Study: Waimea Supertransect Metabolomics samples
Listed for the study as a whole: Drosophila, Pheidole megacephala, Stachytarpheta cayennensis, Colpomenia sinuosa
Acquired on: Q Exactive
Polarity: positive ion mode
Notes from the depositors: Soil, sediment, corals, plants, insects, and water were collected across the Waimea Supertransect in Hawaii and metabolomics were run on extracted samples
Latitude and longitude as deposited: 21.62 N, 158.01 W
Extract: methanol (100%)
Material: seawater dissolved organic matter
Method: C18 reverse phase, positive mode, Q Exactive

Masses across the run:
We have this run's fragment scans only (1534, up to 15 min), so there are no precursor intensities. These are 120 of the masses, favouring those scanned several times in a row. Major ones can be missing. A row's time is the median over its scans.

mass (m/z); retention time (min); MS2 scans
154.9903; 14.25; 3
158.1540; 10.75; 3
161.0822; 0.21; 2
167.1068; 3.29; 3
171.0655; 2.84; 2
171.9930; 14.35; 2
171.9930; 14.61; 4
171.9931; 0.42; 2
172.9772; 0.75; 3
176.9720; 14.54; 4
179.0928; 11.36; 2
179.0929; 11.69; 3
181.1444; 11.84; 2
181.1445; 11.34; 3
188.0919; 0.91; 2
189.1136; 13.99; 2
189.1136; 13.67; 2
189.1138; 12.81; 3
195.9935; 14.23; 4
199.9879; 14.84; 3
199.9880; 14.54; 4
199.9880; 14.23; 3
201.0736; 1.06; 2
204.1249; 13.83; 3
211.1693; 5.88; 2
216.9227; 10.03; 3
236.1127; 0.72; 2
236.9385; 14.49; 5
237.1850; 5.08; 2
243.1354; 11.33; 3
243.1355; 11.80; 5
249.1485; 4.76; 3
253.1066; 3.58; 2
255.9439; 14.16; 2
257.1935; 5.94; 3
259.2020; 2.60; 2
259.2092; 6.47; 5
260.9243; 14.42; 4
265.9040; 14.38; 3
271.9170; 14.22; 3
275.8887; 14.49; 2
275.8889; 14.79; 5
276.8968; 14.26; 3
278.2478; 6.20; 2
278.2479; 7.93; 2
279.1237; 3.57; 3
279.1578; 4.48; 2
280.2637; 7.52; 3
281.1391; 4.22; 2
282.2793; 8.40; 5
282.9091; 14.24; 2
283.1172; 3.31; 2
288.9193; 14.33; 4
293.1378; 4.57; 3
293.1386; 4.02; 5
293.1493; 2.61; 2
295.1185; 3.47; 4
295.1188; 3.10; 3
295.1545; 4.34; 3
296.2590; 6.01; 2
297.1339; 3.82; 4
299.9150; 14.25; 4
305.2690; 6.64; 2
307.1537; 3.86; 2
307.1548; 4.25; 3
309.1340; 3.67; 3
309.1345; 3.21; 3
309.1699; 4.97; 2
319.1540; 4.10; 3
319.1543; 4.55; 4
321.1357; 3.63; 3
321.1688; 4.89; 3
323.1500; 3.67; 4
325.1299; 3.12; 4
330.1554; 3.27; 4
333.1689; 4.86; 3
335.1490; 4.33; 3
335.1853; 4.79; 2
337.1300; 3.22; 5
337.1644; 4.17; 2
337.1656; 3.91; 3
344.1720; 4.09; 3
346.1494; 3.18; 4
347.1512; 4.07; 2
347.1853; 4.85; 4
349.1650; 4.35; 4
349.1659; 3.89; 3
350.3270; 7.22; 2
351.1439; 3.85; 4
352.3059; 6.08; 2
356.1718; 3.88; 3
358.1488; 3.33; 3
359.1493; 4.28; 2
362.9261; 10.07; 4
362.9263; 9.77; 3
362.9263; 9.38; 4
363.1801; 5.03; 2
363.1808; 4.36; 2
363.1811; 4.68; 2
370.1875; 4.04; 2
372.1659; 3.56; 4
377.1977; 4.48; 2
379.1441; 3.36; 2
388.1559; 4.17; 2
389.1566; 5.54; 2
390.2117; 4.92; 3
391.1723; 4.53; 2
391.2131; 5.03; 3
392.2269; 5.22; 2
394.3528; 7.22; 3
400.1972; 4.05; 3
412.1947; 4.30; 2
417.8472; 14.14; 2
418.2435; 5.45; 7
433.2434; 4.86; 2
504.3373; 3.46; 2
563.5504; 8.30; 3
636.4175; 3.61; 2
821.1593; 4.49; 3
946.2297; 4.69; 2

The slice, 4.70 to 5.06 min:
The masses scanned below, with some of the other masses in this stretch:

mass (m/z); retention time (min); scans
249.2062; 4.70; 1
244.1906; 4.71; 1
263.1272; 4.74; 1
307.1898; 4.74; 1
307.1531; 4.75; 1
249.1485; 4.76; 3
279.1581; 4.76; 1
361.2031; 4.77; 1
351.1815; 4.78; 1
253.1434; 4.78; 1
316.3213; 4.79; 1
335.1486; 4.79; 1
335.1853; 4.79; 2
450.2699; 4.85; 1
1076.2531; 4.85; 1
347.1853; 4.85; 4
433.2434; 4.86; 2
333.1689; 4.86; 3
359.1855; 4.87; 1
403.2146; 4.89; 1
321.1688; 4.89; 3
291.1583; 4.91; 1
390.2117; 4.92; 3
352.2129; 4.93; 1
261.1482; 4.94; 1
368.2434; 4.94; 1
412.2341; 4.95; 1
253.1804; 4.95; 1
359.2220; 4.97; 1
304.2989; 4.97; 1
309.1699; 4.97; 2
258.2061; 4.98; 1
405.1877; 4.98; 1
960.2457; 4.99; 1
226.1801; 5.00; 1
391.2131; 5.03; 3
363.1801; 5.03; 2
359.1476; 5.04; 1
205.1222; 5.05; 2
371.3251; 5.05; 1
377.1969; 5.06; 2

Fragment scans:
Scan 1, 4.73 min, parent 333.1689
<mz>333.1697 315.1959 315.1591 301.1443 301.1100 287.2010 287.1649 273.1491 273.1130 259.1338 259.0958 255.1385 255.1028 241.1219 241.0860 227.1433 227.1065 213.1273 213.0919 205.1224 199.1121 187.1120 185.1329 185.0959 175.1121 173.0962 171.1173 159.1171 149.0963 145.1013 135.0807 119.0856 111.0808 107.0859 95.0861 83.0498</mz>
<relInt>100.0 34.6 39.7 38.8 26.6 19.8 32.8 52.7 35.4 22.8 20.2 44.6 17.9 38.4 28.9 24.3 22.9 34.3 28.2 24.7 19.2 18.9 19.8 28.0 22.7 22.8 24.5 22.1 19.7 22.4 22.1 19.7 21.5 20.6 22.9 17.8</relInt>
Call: Composition C19H25O5+; not identified further. Confidence 1.00.
Peaks: 333.1697: C19H25O5+ (precursor); 315.1591: C19H23O4+; 301.1443: C18H21O4+; 287.1649: C18H23O3+; 273.1491: C17H21O3+; 273.1130: C16H17O4+; 259.1338: C16H19O3+; 255.1385: C17H19O2+; 255.1028: C16H15O3+; 227.1433: C16H19O+; 213.0919: C14H13O2+; 205.1224: C13H17O2+; 199.1121: C14H15O+; 187.1120: C13H15O+; 185.1329: C14H17+; 175.1121: C12H15O+; 173.0962: C12H13O+; 171.1173: C13H15+; 159.1171: C12H15+; 149.0963: C10H13O+; 145.1013: C11H13+; 135.0807: C9H11O+; 119.0856: C9H11+; 111.0808: C7H11O+; 107.0859: C8H11+; 95.0861: C7H11+; 83.0498: C5H7O+

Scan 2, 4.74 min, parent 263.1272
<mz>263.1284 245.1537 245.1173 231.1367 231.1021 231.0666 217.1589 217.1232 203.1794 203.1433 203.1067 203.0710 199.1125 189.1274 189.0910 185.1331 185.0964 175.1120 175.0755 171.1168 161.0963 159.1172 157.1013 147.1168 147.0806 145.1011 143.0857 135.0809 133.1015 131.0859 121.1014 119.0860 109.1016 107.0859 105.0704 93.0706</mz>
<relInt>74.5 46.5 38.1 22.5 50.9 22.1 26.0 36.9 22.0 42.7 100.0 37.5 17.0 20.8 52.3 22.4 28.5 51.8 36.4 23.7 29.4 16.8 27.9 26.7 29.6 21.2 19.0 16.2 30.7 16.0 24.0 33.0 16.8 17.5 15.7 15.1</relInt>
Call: Composition C15H19O4+; not identified further. Confidence 1.00.
Peaks: 263.1284: C15H19O4+ (precursor); 245.1173: C15H17O3+; 231.1021: C14H15O3+; 217.1232: C14H17O2+; 203.1067: C13H15O2+; 203.0710: C12H11O3+; 199.1125: C14H15O+; 189.1274: C13H17O+; 189.0910: C12H13O2+; 185.1331: C14H17+; 185.0964: C13H13O+; 175.1120: C12H15O+; 175.0755: C11H11O2+; 171.1168: C13H15+; 161.0963: C11H13O+; 159.1172: C12H15+; 157.1013: C12H13+; 147.1168: C11H15+; 147.0806: C10H11O+; 145.1011: C11H13+; 143.0857: C11H11+; 135.0809: C9H11O+; 133.1015: C10H13+; 131.0859: C10H11+; 121.1014: C9H13+; 119.0860: C9H11+; 109.1016: C8H13+; 107.0859: C8H11+; 105.0704: C8H9+; 93.0706: C7H9+

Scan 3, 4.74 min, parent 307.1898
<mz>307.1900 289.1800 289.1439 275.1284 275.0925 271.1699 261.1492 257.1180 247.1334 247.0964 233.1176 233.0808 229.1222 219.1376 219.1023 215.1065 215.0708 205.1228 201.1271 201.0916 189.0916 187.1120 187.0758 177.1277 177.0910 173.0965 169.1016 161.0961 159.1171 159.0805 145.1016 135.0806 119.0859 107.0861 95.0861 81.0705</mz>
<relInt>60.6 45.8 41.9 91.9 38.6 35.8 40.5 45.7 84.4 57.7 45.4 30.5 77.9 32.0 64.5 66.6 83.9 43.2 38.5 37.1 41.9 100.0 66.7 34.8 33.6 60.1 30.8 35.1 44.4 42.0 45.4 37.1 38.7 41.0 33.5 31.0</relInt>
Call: Composition C18H27O4+; not identified further. Confidence 0.99.
Peaks: 307.1900: C18H27O4+ (precursor); 289.1800: C18H25O3+; 271.1699: C18H23O2+; 261.1492: C16H21O3+; 247.1334: C15H19O3+; 233.1176: C14H17O3+; 219.1023: C13H15O3+; 205.1228: C13H17O2+; 189.0916: C12H13O2+; 187.1120: C13H15O+; 177.1277: C12H17O+; 177.0910: C11H13O2+; 173.0965: C12H13O+; 161.0961: C11H13O+; 159.1171: C12H15+; 159.0805: C11H11O+; 145.1016: C11H13+; 135.0806: C9H11O+; 119.0859: C9H11+; 107.0861: C8H11+; 95.0861: C7H11+; 81.0705: C6H9+

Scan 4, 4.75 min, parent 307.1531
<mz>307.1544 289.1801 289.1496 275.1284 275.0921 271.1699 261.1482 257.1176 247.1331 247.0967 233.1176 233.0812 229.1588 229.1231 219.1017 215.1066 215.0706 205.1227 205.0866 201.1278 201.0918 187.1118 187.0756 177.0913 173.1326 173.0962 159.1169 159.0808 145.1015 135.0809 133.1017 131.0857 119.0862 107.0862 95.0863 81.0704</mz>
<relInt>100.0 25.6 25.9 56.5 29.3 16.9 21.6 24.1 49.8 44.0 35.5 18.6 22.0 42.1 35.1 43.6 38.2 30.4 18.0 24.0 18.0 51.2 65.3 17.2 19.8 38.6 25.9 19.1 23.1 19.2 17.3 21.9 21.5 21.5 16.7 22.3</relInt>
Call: Composition C17H23O5+; not identified further. Confidence 1.00.
Peaks: 307.1544: C17H23O5+ (precursor); 275.1284: C16H19O4+; 257.1176: C16H17O3+; 247.1331: C15H19O3+; 247.0967: C14H15O4+; 233.1176: C14H17O3+; 233.0812: C13H13O4+; 229.1588: C16H21O+; 229.1231: C15H17O2+; 219.1017: C13H15O3+; 205.1227: C13H17O2+; 205.0866: C12H13O3+; 201.1278: C14H17O+; 201.0918: C13H13O2+; 187.1118: C13H15O+; 187.0756: C12H11O2+; 177.0913: C11H13O2+; 173.1326: C13H17+; 173.0962: C12H13O+; 159.1169: C12H15+; 159.0808: C11H11O+; 145.1015: C11H13+; 135.0809: C9H11O+; 133.1017: C10H13+; 131.0857: C10H11+; 119.0862: C9H11+; 107.0862: C8H11+; 95.0863: C7H11+; 81.0704: C6H9+

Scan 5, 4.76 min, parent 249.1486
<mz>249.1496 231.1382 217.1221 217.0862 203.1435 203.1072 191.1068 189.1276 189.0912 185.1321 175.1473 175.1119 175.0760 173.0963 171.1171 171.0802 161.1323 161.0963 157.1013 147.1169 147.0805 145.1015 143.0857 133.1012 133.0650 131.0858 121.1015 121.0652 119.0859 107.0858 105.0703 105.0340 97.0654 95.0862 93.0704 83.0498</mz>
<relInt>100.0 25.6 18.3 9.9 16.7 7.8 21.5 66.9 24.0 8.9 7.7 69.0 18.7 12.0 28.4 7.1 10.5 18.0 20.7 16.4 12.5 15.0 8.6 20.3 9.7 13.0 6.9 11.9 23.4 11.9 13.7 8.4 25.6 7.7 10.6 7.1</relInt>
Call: Composition C15H21O3+; not identified further. Confidence 1.00.
Peaks: 249.1496: C15H21O3+ (precursor); 231.1382: C15H19O2+; 203.1435: C14H19O+; 203.1072: C13H15O2+; 191.1068: C12H15O2+; 189.1276: C13H17O+; 189.0912: C12H13O2+; 175.1119: C12H15O+; 175.0760: C11H11O2+; 173.0963: C12H13O+; 171.1171: C13H15+; 161.1323: C12H17+; 161.0963: C11H13O+; 157.1013: C12H13+; 147.1169: C11H15+; 147.0805: C10H11O+; 145.1015: C11H13+; 143.0857: C11H11+; 133.1012: C10H13+; 133.0650: C9H9O+; 131.0858: C10H11+; 121.1015: C9H13+; 121.0652: C8H9O+; 119.0859: C9H11+; 107.0858: C8H11+; 105.0703: C8H9+; 105.0340: C7H5O+; 97.0654: C6H9O+; 95.0862: C7H11+; 93.0704: C7H9+; 83.0498: C5H7O+

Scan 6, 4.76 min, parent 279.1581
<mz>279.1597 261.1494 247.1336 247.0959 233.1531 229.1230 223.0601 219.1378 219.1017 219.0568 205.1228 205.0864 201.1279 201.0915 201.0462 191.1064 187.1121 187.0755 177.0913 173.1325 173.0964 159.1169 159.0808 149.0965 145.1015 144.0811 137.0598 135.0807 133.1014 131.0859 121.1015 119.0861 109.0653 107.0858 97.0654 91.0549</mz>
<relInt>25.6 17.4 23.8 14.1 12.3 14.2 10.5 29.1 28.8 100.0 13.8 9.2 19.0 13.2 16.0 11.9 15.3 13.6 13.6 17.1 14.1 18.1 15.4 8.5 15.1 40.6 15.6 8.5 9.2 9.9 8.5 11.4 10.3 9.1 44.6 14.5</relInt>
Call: Best ion formula, uncertain: C16H23O4+. Confidence 0.80.
Peaks: 279.1597: C16H23O4+ (precursor); 261.1494: C16H21O3+; 247.1336: C15H19O3+; 229.1230: C15H17O2+; 219.1017: C13H15O3+; 205.1228: C13H17O2+; 205.0864: C12H13O3+; 201.1279: C14H17O+; 201.0915: C13H13O2+; 187.1121: C13H15O+; 177.0913: C11H13O2+; 173.1325: C13H17+; 173.0964: C12H13O+; 159.1169: C12H15+; 159.0808: C11H11O+; 149.0965: C10H13O+; 145.1015: C11H13+; 137.0598: C8H9O2+; 135.0807: C9H11O+; 133.1014: C10H13+; 131.0859: C10H11+; 121.1015: C9H13+; 119.0861: C9H11+; 109.0653: C7H9O+; 107.0858: C8H11+; 97.0654: C6H9O+; 91.0549: C7H7+

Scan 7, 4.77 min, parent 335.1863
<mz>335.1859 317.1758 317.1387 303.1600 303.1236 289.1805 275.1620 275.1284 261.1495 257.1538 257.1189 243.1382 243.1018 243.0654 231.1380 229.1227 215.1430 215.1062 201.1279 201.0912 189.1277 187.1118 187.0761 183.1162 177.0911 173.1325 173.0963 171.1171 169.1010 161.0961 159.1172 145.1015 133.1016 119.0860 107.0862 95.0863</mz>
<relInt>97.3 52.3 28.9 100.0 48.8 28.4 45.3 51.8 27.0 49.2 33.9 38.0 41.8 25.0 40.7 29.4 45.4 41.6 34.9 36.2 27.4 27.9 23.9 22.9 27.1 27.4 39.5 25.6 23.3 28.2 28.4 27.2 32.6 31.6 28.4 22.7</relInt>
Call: Composition C19H27O5+; not identified further. Confidence 1.00.
Peaks: 335.1859: C19H27O5+ (precursor); 317.1758: C19H25O4+; 303.1600: C18H23O4+; 289.1805: C18H25O3+; 275.1284: C16H19O4+; 261.1495: C16H21O3+; 257.1538: C17H21O2+; 257.1189: C16H17O3+; 243.1382: C16H19O2+; 229.1227: C15H17O2+; 215.1430: C15H19O+; 201.1279: C14H17O+; 201.0912: C13H13O2+; 189.1277: C13H17O+; 187.1118: C13H15O+; 187.0761: C12H11O2+; 177.0911: C11H13O2+; 173.1325: C13H17+; 173.0963: C12H13O+; 171.1171: C13H15+; 169.1010: C13H13+; 161.0961: C11H13O+; 159.1172: C12H15+; 145.1015: C11H13+; 133.1016: C10H13+; 119.0860: C9H11+; 107.0862: C8H11+; 95.0863: C7H11+

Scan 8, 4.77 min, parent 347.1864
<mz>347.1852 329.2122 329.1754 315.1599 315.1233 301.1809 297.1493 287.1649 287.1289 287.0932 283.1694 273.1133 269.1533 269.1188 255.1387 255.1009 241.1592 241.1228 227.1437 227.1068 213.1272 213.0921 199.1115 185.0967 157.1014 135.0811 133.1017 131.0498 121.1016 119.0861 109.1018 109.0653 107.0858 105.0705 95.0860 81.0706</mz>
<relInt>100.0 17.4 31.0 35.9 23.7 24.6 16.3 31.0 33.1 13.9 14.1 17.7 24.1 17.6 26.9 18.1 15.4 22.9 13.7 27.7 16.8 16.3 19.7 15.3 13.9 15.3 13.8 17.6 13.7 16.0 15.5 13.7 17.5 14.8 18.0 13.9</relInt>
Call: Composition C20H27O5+; not identified further. Confidence 1.00.
Peaks: 347.1852: C20H27O5+ (precursor); 329.1754: C20H25O4+; 315.1599: C19H23O4+; 301.1809: C19H25O3+; 297.1493: C19H21O3+; 287.1649: C18H23O3+; 287.1289: C17H19O4+; 283.1694: C19H23O2+; 273.1133: C16H17O4+; 269.1188: C17H17O3+; 255.1387: C17H19O2+; 241.1592: C17H21O+; 241.1228: C16H17O2+; 227.1437: C16H19O+; 227.1068: C15H15O2+; 213.0921: C14H13O2+; 185.0967: C13H13O+; 157.1014: C12H13+; 135.0811: C9H11O+; 133.1017: C10H13+; 131.0498: C9H7O+; 121.1016: C9H13+; 119.0861: C9H11+; 109.1018: C8H13+; 109.0653: C7H9O+; 107.0858: C8H11+; 105.0705: C8H9+; 95.0860: C7H11+; 81.0706: C6H9+

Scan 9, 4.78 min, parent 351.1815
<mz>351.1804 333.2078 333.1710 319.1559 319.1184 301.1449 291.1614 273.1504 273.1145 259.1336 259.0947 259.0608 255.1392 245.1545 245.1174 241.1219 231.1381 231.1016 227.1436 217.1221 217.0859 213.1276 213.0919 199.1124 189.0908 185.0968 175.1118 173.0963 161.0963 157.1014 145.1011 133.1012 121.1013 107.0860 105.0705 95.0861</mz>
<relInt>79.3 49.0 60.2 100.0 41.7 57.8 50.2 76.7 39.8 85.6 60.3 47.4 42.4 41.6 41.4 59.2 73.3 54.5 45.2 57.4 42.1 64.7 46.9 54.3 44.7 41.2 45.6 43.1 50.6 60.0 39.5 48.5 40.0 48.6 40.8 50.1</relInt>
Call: Composition C19H27O6+; not identified further. Confidence 0.99.
Peaks: 351.1804: C19H27O6+ (precursor); 333.1710: C19H25O5+; 319.1559: C18H23O5+; 301.1449: C18H21O4+; 291.1614: C17H23O4+; 273.1504: C17H21O3+; 273.1145: C16H17O4+; 259.1336: C16H19O3+; 255.1392: C17H19O2+; 245.1545: C16H21O2+; 245.1174: C15H17O3+; 231.1381: C15H19O2+; 231.1016: C14H15O3+; 227.1436: C16H19O+; 213.1276: C15H17O+; 199.1124: C14H15O+; 185.0968: C13H13O+; 175.1118: C12H15O+; 173.0963: C12H13O+; 161.0963: C11H13O+; 157.1014: C12H13+; 145.1011: C11H13+; 133.1012: C10H13+; 121.1013: C9H13+; 107.0860: C8H11+; 105.0705: C8H9+; 95.0861: C7H11+

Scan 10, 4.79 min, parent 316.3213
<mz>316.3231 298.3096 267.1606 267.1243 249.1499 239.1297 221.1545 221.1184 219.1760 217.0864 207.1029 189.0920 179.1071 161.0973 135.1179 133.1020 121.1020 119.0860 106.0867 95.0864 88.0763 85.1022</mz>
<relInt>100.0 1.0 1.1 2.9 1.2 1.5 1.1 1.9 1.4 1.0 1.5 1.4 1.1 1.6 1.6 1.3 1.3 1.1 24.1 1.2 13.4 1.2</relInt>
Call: Composition C19H42NO2+; not identified further. Confidence 0.98.
Peaks: 316.3231: C19H42NO2+ (precursor); 135.1179: C10H15+; 121.1020: C9H13+; 95.0864: C7H11+; 85.1022: C6H13+

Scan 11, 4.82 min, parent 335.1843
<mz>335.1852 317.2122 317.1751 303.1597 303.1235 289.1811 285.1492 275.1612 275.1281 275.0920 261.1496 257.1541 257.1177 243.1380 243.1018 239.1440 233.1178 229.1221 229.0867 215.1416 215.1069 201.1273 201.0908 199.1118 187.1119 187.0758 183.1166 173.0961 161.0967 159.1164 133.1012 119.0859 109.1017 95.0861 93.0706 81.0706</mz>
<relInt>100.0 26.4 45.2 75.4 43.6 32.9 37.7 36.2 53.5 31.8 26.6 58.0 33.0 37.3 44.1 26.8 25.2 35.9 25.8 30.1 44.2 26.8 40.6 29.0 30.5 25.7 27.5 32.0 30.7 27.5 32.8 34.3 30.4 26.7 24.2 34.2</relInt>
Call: Composition C19H27O5+; not identified further. Confidence 1.00.
Peaks: 335.1852: C19H27O5+ (precursor); 317.1751: C19H25O4+; 303.1597: C18H23O4+; 289.1811: C18H25O3+; 285.1492: C18H21O3+; 275.1281: C16H19O4+; 261.1496: C16H21O3+; 257.1541: C17H21O2+; 257.1177: C16H17O3+; 239.1440: C17H19O+; 233.1178: C14H17O3+; 215.1069: C14H15O2+; 199.1118: C14H15O+; 187.1119: C13H15O+; 187.0758: C12H11O2+; 173.0961: C12H13O+; 161.0967: C11H13O+; 133.1012: C10H13+; 119.0859: C9H11+; 109.1017: C8H13+; 95.0861: C7H11+; 93.0706: C7H9+; 81.0706: C6H9+

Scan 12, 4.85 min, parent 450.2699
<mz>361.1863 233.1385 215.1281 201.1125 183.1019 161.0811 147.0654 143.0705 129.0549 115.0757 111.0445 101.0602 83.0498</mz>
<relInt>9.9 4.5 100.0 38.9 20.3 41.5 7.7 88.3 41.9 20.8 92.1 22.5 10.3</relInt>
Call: Ion C21H40NO9+, likely [M+NH4]+ of C21H36O9; structure open. Confidence 0.98.
Peaks: 361.1863: C17H29O8+; 233.1385: C11H21O5+; 215.1281: C11H19O4+; 201.1125: C10H17O4+; 183.1019: C10H15O3+; 161.0811: C7H13O4+; 147.0654: C6H11O4+; 143.0705: C7H11O3+; 129.0549: C6H9O3+; 115.0757: C6H11O2+; 111.0445: C6H7O2+; 101.0602: C5H9O2+; 83.0498: C5H7O+

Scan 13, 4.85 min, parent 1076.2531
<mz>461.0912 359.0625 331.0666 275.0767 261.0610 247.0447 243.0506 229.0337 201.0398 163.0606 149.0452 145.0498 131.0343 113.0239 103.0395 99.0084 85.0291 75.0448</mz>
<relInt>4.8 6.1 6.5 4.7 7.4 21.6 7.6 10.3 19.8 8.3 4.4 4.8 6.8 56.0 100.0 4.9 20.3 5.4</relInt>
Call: Small ions: 113.0239 C5H5O3+, 103.0395 C4H7O3+, 85.0291 C4H5O2+, 75.0448 C3H7O2+.

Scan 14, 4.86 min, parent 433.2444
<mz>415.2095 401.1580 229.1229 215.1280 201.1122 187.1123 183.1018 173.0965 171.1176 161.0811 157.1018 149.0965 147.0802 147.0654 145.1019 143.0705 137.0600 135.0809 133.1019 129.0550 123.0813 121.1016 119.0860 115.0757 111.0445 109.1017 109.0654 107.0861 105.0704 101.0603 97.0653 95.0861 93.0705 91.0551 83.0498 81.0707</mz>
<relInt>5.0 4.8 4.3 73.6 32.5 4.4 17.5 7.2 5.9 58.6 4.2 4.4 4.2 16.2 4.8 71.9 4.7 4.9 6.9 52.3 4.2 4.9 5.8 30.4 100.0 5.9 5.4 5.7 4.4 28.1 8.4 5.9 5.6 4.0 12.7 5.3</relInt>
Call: Appears at about the same time as scan 12, and the two masses fit one molecule, C21H36O9, as [M+NH4]+ there and [M+H]+ here. The ion is then C21H37O9+.
Peaks: 229.1229: C15H17O2+; 215.1280: C11H19O4+; 201.1122: C10H17O4+; 187.1123: C13H15O+; 183.1018: C10H15O3+; 173.0965: C12H13O+; 171.1176: C13H15+; 161.0811: C7H13O4+; 157.1018: C12H13+; 149.0965: C10H13O+; 147.0802: C10H11O+; 147.0654: C6H11O4+; 145.1019: C11H13+; 143.0705: C7H11O3+; 137.0600: C8H9O2+; 135.0809: C9H11O+; 133.1019: C10H13+; 129.0550: C6H9O3+; 123.0813: C8H11O+; 121.1016: C9H13+; 119.0860: C9H11+; 115.0757: C6H11O2+; 111.0445: C6H7O2+; 109.1017: C8H13+; 109.0654: C7H9O+; 107.0861: C8H11+; 105.0704: C8H9+; 101.0603: C5H9O2+; 97.0653: C6H9O+; 95.0861: C7H11+; 93.0705: C7H9+; 91.0551: C7H7+; 83.0498: C5H7O+; 81.0707: C6H9+

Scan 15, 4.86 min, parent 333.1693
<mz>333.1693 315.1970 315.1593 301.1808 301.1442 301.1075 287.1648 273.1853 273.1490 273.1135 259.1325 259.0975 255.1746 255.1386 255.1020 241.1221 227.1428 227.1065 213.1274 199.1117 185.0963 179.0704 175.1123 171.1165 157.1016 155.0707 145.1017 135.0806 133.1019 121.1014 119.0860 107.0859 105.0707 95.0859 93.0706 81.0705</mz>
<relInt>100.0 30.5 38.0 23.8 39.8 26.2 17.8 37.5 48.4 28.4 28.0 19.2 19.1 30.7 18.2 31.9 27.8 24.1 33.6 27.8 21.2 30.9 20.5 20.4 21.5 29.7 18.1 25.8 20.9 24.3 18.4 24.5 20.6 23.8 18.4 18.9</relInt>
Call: Composition C19H25O5+; not identified further. Confidence 0.99.
Structure candidates, most likely first: Gibberellin A4, C=C1CC23CC1CCC2C12CCC(O)C(C)(C(=O)O1)C2C3C(=O)O as [M+H]+: 6%; COC(=O)C1=C(C(=O)OC)C2C(C)(C)C1CC13OC21C1CCC3C1 as [M+H]+: 5%; COC(=O)C=C1C(C(OC)OC)=CC2OC(=O)C3(C)CCCC1(C)C23 as [M+H-H2O]+: 3%; something else: 86%
Peaks: 333.1693: C19H25O5+ (precursor); 315.1593: C19H23O4+; 301.1442: C18H21O4+; 287.1648: C18H23O3+; 273.1490: C17H21O3+; 273.1135: C16H17O4+; 259.0975: C15H15O4+; 255.1746: C18H23O+; 255.1386: C17H19O2+; 255.1020: C16H15O3+; 213.1274: C15H17O+; 199.1117: C14H15O+; 185.0963: C13H13O+; 179.0704: C10H11O3+; 175.1123: C12H15O+; 157.1016: C12H13+; 155.0707: C8H11O3+; 145.1017: C11H13+; 135.0806: C9H11O+; 133.1019: C10H13+; 121.1014: C9H13+; 119.0860: C9H11+; 107.0859: C8H11+; 105.0707: C8H9+; 95.0859: C7H11+; 93.0706: C7H9+; 81.0705: C6H9+

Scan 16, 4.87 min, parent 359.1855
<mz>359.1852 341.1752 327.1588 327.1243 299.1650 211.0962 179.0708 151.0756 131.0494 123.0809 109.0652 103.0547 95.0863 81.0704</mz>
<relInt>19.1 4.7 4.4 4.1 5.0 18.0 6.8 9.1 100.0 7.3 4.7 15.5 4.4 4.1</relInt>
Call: Composition C21H27O5+; not identified further. Confidence 1.00.
Peaks: 359.1852: C21H27O5+ (precursor); 341.1752: C21H25O4+; 299.1650: C19H23O3+; 179.0708: C10H11O3+; 151.0756: C9H11O2+; 131.0494: C9H7O+; 123.0809: C8H11O+; 109.0652: C7H9O+; 103.0547: C8H7+; 95.0863: C7H11+; 81.0704: C6H9+

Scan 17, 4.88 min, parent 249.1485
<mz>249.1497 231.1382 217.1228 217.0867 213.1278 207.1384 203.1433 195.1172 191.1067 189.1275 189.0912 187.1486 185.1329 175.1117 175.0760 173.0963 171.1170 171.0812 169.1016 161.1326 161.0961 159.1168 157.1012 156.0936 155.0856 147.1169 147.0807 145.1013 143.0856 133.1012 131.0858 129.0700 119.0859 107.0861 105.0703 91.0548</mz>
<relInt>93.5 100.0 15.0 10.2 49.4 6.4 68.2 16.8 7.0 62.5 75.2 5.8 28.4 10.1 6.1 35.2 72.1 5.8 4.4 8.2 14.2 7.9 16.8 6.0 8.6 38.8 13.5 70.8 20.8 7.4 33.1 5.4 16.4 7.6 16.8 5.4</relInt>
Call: Composition C15H21O3+; not identified further. Confidence 1.00.
Peaks: 249.1497: C15H21O3+ (precursor); 231.1382: C15H19O2+; 217.1228: C14H17O2+; 213.1278: C15H17O+; 207.1384: C13H19O2+; 203.1433: C14H19O+; 195.1172: C15H15+; 191.1067: C12H15O2+; 189.1275: C13H17O+; 189.0912: C12H13O2+; 187.1486: C14H19+; 185.1329: C14H17+; 175.1117: C12H15O+; 175.0760: C11H11O2+; 173.0963: C12H13O+; 171.1170: C13H15+; 171.0812: C12H11O+; 169.1016: C13H13+; 161.1326: C12H17+; 161.0961: C11H13O+; 159.1168: C12H15+; 157.1012: C12H13+; 155.0856: C12H11+; 147.1169: C11H15+; 147.0807: C10H11O+; 145.1013: C11H13+; 143.0856: C11H11+; 133.1012: C10H13+; 131.0858: C10H11+; 129.0700: C10H9+; 119.0859: C9H11+; 107.0861: C8H11+; 105.0703: C8H9+; 91.0548: C7H7+

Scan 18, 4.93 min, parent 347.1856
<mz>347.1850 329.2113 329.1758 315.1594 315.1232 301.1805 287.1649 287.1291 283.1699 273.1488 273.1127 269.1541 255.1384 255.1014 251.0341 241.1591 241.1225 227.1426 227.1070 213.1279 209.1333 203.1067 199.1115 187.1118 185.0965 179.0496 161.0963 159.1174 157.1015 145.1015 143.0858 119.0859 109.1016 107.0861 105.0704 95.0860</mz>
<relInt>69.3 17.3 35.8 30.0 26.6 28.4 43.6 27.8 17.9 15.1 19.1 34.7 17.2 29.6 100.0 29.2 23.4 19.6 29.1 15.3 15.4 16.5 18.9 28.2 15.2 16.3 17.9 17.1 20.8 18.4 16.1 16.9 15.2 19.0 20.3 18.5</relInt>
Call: Composition C20H27O5+; not identified further. Confidence 1.00.
Peaks: 347.1850: C20H27O5+ (precursor); 329.1758: C20H25O4+; 315.1594: C19H23O4+; 301.1805: C19H25O3+; 287.1649: C18H23O3+; 287.1291: C17H19O4+; 283.1699: C19H23O2+; 273.1488: C17H21O3+; 273.1127: C16H17O4+; 269.1541: C18H21O2+; 255.1384: C17H19O2+; 241.1591: C17H21O+; 241.1225: C16H17O2+; 227.1070: C15H15O2+; 213.1279: C15H17O+; 209.1333: C16H17+; 203.1067: C13H15O2+; 187.1118: C13H15O+; 185.0965: C13H13O+; 179.0496: C13H7O+; 161.0963: C11H13O+; 159.1174: C12H15+; 157.1015: C12H13+; 145.1015: C11H13+; 143.0858: C11H11+; 119.0859: C9H11+; 109.1016: C8H13+; 107.0861: C8H11+; 105.0704: C8H9+; 95.0860: C7H11+

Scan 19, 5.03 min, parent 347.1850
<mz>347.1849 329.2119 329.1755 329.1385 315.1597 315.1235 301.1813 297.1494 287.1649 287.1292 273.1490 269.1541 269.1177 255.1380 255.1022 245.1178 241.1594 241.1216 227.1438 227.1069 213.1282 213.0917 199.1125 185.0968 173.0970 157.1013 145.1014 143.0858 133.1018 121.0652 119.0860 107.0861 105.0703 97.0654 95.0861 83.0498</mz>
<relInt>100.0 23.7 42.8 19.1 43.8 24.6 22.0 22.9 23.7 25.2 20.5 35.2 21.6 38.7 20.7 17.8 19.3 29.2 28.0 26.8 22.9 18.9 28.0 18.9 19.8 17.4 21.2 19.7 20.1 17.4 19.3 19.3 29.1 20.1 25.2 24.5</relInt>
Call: Composition C20H27O5+; not identified further. Confidence 0.99.
Peaks: 347.1849: C20H27O5+ (precursor); 329.1755: C20H25O4+; 315.1597: C19H23O4+; 301.1813: C19H25O3+; 297.1494: C19H21O3+; 287.1649: C18H23O3+; 287.1292: C17H19O4+; 273.1490: C17H21O3+; 269.1541: C18H21O2+; 269.1177: C17H17O3+; 255.1380: C17H19O2+; 245.1178: C15H17O3+; 241.1594: C17H21O+; 227.1438: C16H19O+; 227.1069: C15H15O2+; 213.1282: C15H17O+; 213.0917: C14H13O2+; 199.1125: C14H15O+; 185.0968: C13H13O+; 173.0970: C12H13O+; 157.1013: C12H13+; 145.1014: C11H13+; 143.0858: C11H11+; 133.1018: C10H13+; 121.0652: C8H9O+; 119.0860: C9H11+; 107.0861: C8H11+; 105.0703: C8H9+; 97.0654: C6H9O+; 95.0861: C7H11+; 83.0498: C5H7O+

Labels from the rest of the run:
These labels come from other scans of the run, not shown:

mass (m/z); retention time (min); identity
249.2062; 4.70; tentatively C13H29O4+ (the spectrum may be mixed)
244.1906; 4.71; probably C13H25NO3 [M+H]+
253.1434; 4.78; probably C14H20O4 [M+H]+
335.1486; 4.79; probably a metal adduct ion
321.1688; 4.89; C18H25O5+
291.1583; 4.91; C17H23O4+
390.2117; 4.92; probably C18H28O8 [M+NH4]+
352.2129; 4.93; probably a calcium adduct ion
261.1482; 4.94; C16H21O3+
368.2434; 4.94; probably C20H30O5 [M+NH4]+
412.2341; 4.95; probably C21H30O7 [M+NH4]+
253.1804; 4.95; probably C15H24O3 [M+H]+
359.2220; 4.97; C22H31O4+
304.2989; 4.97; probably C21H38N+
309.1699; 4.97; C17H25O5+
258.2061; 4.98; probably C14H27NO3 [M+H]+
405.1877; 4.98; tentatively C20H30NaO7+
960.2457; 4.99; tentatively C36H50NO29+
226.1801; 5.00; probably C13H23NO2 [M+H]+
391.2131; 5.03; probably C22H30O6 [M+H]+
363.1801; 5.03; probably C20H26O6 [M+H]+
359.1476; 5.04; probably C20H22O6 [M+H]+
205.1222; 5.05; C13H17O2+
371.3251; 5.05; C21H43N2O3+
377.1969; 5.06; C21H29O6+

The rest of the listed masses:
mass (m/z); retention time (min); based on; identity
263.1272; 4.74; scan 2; C15H19O4+
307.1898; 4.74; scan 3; C18H27O4+
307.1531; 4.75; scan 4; C17H23O5+
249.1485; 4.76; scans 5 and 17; C15H21O3+
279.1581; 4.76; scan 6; tentatively C16H23O4+
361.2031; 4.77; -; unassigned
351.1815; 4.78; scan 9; C19H27O6+
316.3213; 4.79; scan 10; C19H42NO2+
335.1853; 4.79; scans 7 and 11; C19H27O5+
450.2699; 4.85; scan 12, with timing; probably [M+NH4]+ of the molecule that gives 433.2434 (C21H36O9)
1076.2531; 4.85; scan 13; unassigned
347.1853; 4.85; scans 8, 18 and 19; C20H27O5+
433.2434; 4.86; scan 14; probably C21H36O9 [M+H]+
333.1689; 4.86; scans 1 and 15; C19H25O5+
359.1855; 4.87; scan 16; C21H27O5+
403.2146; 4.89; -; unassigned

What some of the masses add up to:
- At 4.86 min, 2 masses probably come from one molecule, C21H36O9: 433.2434 [M+H]+ and 450.2699 [M+NH4]+.